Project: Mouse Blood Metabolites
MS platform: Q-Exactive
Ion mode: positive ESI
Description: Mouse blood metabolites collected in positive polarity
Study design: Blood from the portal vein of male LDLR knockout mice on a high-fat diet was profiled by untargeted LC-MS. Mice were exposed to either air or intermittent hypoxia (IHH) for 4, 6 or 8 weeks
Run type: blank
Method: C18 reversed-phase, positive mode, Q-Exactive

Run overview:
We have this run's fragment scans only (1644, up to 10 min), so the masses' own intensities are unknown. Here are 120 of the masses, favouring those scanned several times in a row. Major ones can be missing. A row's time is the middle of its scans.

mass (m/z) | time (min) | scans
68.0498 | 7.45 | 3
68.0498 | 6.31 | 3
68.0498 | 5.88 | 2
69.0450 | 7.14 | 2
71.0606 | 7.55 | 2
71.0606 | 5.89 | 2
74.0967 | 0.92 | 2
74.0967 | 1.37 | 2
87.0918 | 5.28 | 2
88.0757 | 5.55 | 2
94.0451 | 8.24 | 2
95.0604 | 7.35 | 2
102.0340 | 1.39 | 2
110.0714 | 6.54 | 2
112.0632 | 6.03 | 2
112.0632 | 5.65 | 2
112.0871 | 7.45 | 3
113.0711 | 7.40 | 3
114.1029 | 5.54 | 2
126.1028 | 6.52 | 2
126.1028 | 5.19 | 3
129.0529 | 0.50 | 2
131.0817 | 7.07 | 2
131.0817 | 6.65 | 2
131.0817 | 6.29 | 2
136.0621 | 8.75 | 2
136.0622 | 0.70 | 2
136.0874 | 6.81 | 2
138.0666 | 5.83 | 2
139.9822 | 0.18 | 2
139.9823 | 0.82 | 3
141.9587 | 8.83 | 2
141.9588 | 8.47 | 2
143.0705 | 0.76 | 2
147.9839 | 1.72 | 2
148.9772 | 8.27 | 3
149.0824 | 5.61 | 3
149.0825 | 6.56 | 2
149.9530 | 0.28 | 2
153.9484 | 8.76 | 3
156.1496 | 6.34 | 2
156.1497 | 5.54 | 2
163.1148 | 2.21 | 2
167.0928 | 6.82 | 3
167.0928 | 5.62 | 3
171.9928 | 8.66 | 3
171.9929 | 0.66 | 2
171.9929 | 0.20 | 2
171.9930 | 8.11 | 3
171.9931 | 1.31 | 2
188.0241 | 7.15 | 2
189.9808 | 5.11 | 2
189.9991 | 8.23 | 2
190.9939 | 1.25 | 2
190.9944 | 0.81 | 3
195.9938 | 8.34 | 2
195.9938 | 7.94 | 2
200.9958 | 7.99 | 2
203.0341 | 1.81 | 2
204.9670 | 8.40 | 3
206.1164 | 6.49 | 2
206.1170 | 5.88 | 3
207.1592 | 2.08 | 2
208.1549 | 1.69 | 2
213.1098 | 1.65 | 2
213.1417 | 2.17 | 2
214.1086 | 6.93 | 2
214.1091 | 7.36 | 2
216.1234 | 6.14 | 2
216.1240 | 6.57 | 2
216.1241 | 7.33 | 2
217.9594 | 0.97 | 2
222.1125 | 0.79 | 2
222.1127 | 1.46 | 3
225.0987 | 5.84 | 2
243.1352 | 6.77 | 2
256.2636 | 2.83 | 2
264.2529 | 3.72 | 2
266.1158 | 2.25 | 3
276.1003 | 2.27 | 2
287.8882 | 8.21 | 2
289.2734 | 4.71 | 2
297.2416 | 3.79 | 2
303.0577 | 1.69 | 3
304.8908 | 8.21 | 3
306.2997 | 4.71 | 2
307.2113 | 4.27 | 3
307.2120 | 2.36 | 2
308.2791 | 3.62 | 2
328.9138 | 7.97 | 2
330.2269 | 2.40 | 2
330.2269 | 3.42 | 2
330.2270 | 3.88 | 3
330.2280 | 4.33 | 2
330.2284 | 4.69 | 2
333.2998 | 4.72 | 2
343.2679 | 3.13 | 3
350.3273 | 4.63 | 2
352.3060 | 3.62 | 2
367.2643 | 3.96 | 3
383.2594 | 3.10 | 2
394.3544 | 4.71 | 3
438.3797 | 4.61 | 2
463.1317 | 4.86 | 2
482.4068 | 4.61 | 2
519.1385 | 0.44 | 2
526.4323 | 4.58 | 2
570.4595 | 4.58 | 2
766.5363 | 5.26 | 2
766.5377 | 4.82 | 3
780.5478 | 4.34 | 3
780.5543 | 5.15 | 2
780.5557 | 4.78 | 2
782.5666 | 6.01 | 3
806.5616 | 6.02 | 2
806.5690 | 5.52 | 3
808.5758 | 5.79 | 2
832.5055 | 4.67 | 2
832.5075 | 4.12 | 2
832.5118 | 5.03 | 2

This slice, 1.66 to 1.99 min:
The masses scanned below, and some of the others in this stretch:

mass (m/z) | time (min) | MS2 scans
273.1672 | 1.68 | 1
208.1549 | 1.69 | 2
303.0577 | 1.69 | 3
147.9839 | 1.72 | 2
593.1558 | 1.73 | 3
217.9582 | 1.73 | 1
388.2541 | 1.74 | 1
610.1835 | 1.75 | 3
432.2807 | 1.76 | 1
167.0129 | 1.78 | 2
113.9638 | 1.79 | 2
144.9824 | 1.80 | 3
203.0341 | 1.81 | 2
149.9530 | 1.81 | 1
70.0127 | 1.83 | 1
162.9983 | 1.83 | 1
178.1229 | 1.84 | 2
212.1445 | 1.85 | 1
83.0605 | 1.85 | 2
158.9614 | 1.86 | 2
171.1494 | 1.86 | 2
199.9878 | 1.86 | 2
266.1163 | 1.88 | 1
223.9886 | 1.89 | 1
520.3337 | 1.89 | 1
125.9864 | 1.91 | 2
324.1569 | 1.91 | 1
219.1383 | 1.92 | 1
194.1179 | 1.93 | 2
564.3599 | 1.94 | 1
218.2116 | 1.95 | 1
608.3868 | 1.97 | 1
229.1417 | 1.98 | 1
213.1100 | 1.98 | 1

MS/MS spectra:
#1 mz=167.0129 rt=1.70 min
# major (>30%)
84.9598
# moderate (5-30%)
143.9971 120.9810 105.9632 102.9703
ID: Likely inorganic or metal-containing ion.

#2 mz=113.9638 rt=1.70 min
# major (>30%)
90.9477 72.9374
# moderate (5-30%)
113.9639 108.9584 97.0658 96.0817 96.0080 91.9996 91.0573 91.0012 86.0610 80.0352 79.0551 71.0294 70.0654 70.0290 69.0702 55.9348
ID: Reads as iron adduct ion (FeC2H4NO+).

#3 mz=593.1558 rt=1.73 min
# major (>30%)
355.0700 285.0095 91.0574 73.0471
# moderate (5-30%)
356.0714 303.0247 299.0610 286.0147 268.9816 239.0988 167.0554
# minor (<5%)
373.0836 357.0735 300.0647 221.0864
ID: Likely siloxane background ion.

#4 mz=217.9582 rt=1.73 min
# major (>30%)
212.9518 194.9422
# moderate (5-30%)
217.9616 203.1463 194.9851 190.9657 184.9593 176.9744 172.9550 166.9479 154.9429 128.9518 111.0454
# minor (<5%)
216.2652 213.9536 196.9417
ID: Likely inorganic or metal-containing ion.

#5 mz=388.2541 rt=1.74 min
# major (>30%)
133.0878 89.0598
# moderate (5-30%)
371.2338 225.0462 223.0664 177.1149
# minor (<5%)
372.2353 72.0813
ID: Likely Octaethylene glycol, OCCOCCOCCOCCOCCOCCOCCOCCO (C16H34O9, [M+NH4]+).
Fragment ions:
  m/z 89.0598 C4H9O2+
  m/z 133.0878 C6H13O3+
Chance of each structure for C16H34O9 [M+NH4]+:
  Octaethylene glycol, OCCOCCOCCOCCOCCOCCOCCOCCO, p=89%
  something else, p=11%

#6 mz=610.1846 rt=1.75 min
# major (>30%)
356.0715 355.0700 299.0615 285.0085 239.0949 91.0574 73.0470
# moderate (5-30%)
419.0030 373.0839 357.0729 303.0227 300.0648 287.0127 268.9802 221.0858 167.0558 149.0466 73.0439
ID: Likely siloxane background ion.

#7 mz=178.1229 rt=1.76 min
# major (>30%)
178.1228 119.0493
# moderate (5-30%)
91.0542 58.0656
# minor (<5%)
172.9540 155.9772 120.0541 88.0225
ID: Ion formula C11H16NO+; adduct and structure open.
Fragment ions:
  m/z 58.0656 C3H8N+ loss of C8H8O
  m/z 91.0542 C7H7+ loss of C4H9NO
  m/z 119.0493 C8H7O+ loss of C3H9N
  m/z 178.1228 precursor
Chance of each structure for C11H16NO [M]+:
  (3-formylphenyl)methyl-trimethylazanium, C[N+](C)(C)Cc1cccc(C=O)c1, p=34%
  (2-formylphenyl)methyl-trimethylazanium, C[N+](C)(C)Cc1ccccc1C=O, p=27%
  trimethyl(phenacyl)azanium, C[N+](C)(C)CC(=O)c1ccccc1, p=16%
  (4-formylphenyl)methyl-trimethylazanium, C[N+](C)(C)Cc1ccc(C=O)cc1, p=4%
  something else, p=19%

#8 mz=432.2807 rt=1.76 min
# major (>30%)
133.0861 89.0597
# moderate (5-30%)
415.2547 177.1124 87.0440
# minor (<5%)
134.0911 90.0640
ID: Likely Nonaethylene glycol, OCCOCCOCCOCCOCCOCCOCCOCCOCCO (C18H38O10, [M+NH4]+).
Fragment ions:
  m/z 87.0440 C4H7O2+
  m/z 89.0597 C4H9O2+
  m/z 133.0861 C6H13O3+
  m/z 177.1124 C8H17O4+
  m/z 415.2547 C18H39O10+ loss of NH3
Chance of each structure for C18H38O10 [M+NH4]+:
  Nonaethylene glycol, OCCOCCOCCOCCOCCOCCOCCOCCOCCO, p=88%
  something else, p=12%

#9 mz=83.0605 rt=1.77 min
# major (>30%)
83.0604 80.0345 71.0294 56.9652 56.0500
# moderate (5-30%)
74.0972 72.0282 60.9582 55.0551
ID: Neutral losses: HCN to 56.0500. Fragments with one fitting formula: 56.0500 C3H6N+, 55.0551 C4H7+. No formula scored well. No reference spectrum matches.

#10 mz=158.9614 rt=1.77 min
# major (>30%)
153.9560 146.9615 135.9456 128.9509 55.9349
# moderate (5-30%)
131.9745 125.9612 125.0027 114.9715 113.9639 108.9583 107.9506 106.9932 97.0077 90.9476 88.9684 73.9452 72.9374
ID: Likely salt cluster ion.

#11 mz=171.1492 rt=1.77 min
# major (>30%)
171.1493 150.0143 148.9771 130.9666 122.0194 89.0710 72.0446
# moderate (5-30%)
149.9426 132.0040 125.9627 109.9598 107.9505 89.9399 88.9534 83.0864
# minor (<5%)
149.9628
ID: Ion formula C9H19N2O+; adduct and structure open. This scan alone may not settle the call. Much of the strong signal is not assigned to this ion.

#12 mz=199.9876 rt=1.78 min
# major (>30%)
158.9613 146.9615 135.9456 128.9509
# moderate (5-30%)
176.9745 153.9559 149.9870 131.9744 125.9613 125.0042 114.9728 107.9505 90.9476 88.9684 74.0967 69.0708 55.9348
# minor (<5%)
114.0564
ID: Likely inorganic or metal-containing ion.

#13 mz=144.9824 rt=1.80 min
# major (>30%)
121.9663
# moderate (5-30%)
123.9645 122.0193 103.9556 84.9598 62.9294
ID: Likely inorganic or metal-containing ion.

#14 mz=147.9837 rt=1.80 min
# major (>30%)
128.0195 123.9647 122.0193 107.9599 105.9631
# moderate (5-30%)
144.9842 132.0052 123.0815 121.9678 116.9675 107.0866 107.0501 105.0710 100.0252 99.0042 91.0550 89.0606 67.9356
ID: No formula scored well. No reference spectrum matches.

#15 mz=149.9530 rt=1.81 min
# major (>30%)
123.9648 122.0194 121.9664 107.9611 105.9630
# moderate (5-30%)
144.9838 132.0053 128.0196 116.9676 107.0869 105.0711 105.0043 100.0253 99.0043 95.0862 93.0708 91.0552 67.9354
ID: Likely inorganic or metal-containing ion.

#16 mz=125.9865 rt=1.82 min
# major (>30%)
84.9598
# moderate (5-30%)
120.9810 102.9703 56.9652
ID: Reads as calcium adduct ion (CaC3H4NO2+).

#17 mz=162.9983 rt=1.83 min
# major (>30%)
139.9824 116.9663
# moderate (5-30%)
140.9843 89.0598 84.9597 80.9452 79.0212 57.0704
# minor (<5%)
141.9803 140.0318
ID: Likely inorganic or metal-containing ion.

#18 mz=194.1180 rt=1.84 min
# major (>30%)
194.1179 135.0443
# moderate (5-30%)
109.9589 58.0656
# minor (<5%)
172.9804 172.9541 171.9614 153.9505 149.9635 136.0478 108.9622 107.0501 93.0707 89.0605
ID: Best ion formula, uncertain: C11H16NO2+.
Fragment ions:
  m/z 58.0656 C3H8N+ loss of C8H8O2
  m/z 93.0707 C7H9+ loss of C4H7NO2
  m/z 107.0501 C7H7O+ loss of C4H9NO
  m/z 135.0443 C8H7O2+ loss of C3H9N
  m/z 194.1179 precursor
Chance of each structure for C11H16NO2 [M]+:
  (4-carboxyphenyl)methyl-trimethylazanium, C[N+](C)(C)Cc1ccc(C(=O)O)cc1, p=26%
  (3-carboxyphenyl)methyl-trimethylazanium, C[N+](C)(C)Cc1cccc(C(=O)O)c1, p=3%
  something else, p=71%

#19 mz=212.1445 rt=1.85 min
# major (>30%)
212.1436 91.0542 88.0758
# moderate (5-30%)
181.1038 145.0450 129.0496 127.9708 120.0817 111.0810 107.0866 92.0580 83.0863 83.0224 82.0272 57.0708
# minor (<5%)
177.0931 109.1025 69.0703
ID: Likely dibemethine, CN(Cc1ccccc1)Cc1ccccc1 (C15H17N, [M+H]+).

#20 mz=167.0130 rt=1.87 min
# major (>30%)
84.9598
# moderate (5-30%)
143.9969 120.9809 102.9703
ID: Likely inorganic or metal-containing ion.

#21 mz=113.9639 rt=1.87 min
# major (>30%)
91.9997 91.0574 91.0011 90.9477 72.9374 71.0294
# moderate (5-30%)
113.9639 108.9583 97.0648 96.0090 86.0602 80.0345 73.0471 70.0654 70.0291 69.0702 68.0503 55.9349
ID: Reads as iron adduct ion (FeC2H4NO+). This scan alone may not settle the call.

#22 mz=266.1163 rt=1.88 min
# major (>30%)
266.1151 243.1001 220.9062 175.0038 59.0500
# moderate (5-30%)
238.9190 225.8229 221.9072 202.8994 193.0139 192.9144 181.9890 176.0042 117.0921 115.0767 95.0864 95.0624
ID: Best ion formula, uncertain: C12H21KNO3+. Another ion of the same compound would help confirm this. Much of the strong signal is not assigned to this ion.

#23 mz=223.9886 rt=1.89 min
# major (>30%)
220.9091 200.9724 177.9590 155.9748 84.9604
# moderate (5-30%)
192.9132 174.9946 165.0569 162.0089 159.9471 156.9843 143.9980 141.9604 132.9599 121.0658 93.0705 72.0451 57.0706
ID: Likely inorganic or metal-containing ion.

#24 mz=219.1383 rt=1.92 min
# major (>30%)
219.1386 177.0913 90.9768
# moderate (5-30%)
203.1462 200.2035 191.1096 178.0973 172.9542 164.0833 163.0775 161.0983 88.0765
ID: Ion C14H19O2+, likely [M+H]+ of C14H18O2; structure open.
Fragment ions:
  m/z 163.0775 C10H11O2+ loss of C4H8
  m/z 177.0913 C11H13O2+ loss of C3H6
  m/z 219.1386 precursor
Chance of each structure for C14H18O2 [M+H]+:
  2,2,7,7-tetramethyl-3,6-dihydrofuro[3,2-g][1]benzofuran, CC1(C)Cc2ccc3c(c2O1)OC(C)(C)C3, p=37%
  2,2-dimethyl-7-(2-methylprop-2-enoxy)-3H-1-benzofuran, C=C(C)COc1cccc2c1OC(C)(C)C2, p=16%
  3,8-dimethyl-2,3,4,7,8,9-hexahydropyrano[2,3-g]chromene, CC1COc2cc3c(cc2C1)OCC(C)C3, p=6%
  something else, p=41%

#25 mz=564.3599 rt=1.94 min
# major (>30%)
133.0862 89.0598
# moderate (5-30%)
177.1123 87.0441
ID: Formula C24H50O13, ion [M+NH4]+. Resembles dodecaethylene glycol (OCCOCCOCCOCCOCCOCCOCCOCCOCCOCCOCCOCCO) but not peak for peak; possibly an isomer.
Fragment ions:
  m/z 87.0441 C4H7O2+
  m/z 89.0598 C4H9O2+
  m/z 133.0862 C6H13O3+
  m/z 177.1123 C8H17O4+

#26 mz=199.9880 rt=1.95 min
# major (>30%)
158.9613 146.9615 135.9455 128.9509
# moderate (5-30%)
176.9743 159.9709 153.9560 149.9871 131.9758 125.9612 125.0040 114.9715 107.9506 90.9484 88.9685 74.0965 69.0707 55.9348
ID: Likely inorganic or metal-containing ion.

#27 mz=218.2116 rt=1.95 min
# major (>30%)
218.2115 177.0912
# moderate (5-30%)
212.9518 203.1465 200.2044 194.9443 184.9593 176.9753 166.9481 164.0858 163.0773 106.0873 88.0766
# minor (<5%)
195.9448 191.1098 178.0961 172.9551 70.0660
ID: Ion formula C12H28NO2+; adduct and structure open.

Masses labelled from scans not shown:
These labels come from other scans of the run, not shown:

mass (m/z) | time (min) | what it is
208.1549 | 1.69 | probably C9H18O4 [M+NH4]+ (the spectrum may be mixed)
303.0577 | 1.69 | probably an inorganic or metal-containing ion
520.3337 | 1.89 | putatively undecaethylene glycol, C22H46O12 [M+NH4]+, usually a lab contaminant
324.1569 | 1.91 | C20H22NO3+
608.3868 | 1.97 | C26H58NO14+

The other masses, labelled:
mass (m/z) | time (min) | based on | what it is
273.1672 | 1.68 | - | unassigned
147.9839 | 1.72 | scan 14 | unassigned
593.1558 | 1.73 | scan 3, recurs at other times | probably a siloxane background ion (perhaps background, or a peak's tail)
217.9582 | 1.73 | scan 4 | probably an inorganic or metal-containing ion
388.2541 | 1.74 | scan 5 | likely Octaethylene glycol, C16H34O9 [M+NH4]+, usually a lab contaminant
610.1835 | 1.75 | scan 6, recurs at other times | probably a siloxane background ion (perhaps background, or a peak's tail)
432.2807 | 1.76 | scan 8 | likely Nonaethylene glycol, C18H38O10 [M+NH4]+, usually a lab contaminant
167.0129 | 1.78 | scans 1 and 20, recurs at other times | probably an inorganic or metal-containing ion (perhaps background, or a peak's tail)
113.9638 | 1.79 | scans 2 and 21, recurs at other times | probably an iron adduct ion (perhaps background, or a peak's tail)
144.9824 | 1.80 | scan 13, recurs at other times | probably an inorganic or metal-containing ion (perhaps background, or a peak's tail)
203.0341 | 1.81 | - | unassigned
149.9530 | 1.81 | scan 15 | probably an inorganic or metal-containing ion
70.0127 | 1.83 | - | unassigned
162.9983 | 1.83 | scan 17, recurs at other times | probably an inorganic or metal-containing ion (perhaps background, or a peak's tail)
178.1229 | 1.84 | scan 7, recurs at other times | C11H16NO+ (perhaps background, or a peak's tail)
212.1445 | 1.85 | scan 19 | likely dibemethine, C15H17N [M+H]+
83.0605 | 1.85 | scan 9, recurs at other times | unassigned (perhaps background, or a peak's tail)
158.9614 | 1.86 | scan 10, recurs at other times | probably a salt cluster ion (perhaps background, or a peak's tail)
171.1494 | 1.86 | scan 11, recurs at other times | probably C9H19N2O+ (the spectrum may be mixed) (perhaps background, or a peak's tail)
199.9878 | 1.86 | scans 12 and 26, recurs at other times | probably an inorganic or metal-containing ion (perhaps background, or a peak's tail)
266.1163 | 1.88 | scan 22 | tentatively C12H21KNO3+ (the spectrum may be mixed)
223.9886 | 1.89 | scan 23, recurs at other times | probably an inorganic or metal-containing ion (perhaps background, or a peak's tail)
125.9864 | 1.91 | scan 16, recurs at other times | probably a calcium adduct ion (perhaps background, or a peak's tail)
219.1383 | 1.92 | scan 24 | probably C14H18O2 [M+H]+
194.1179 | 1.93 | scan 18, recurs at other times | tentatively C11H16NO2+ (perhaps background, or a peak's tail)
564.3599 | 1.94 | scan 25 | tentatively dodecaethylene glycol or an isomer, C24H50O13 [M+NH4]+, usually a lab contaminant
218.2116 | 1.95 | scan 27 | probably C12H28NO2+
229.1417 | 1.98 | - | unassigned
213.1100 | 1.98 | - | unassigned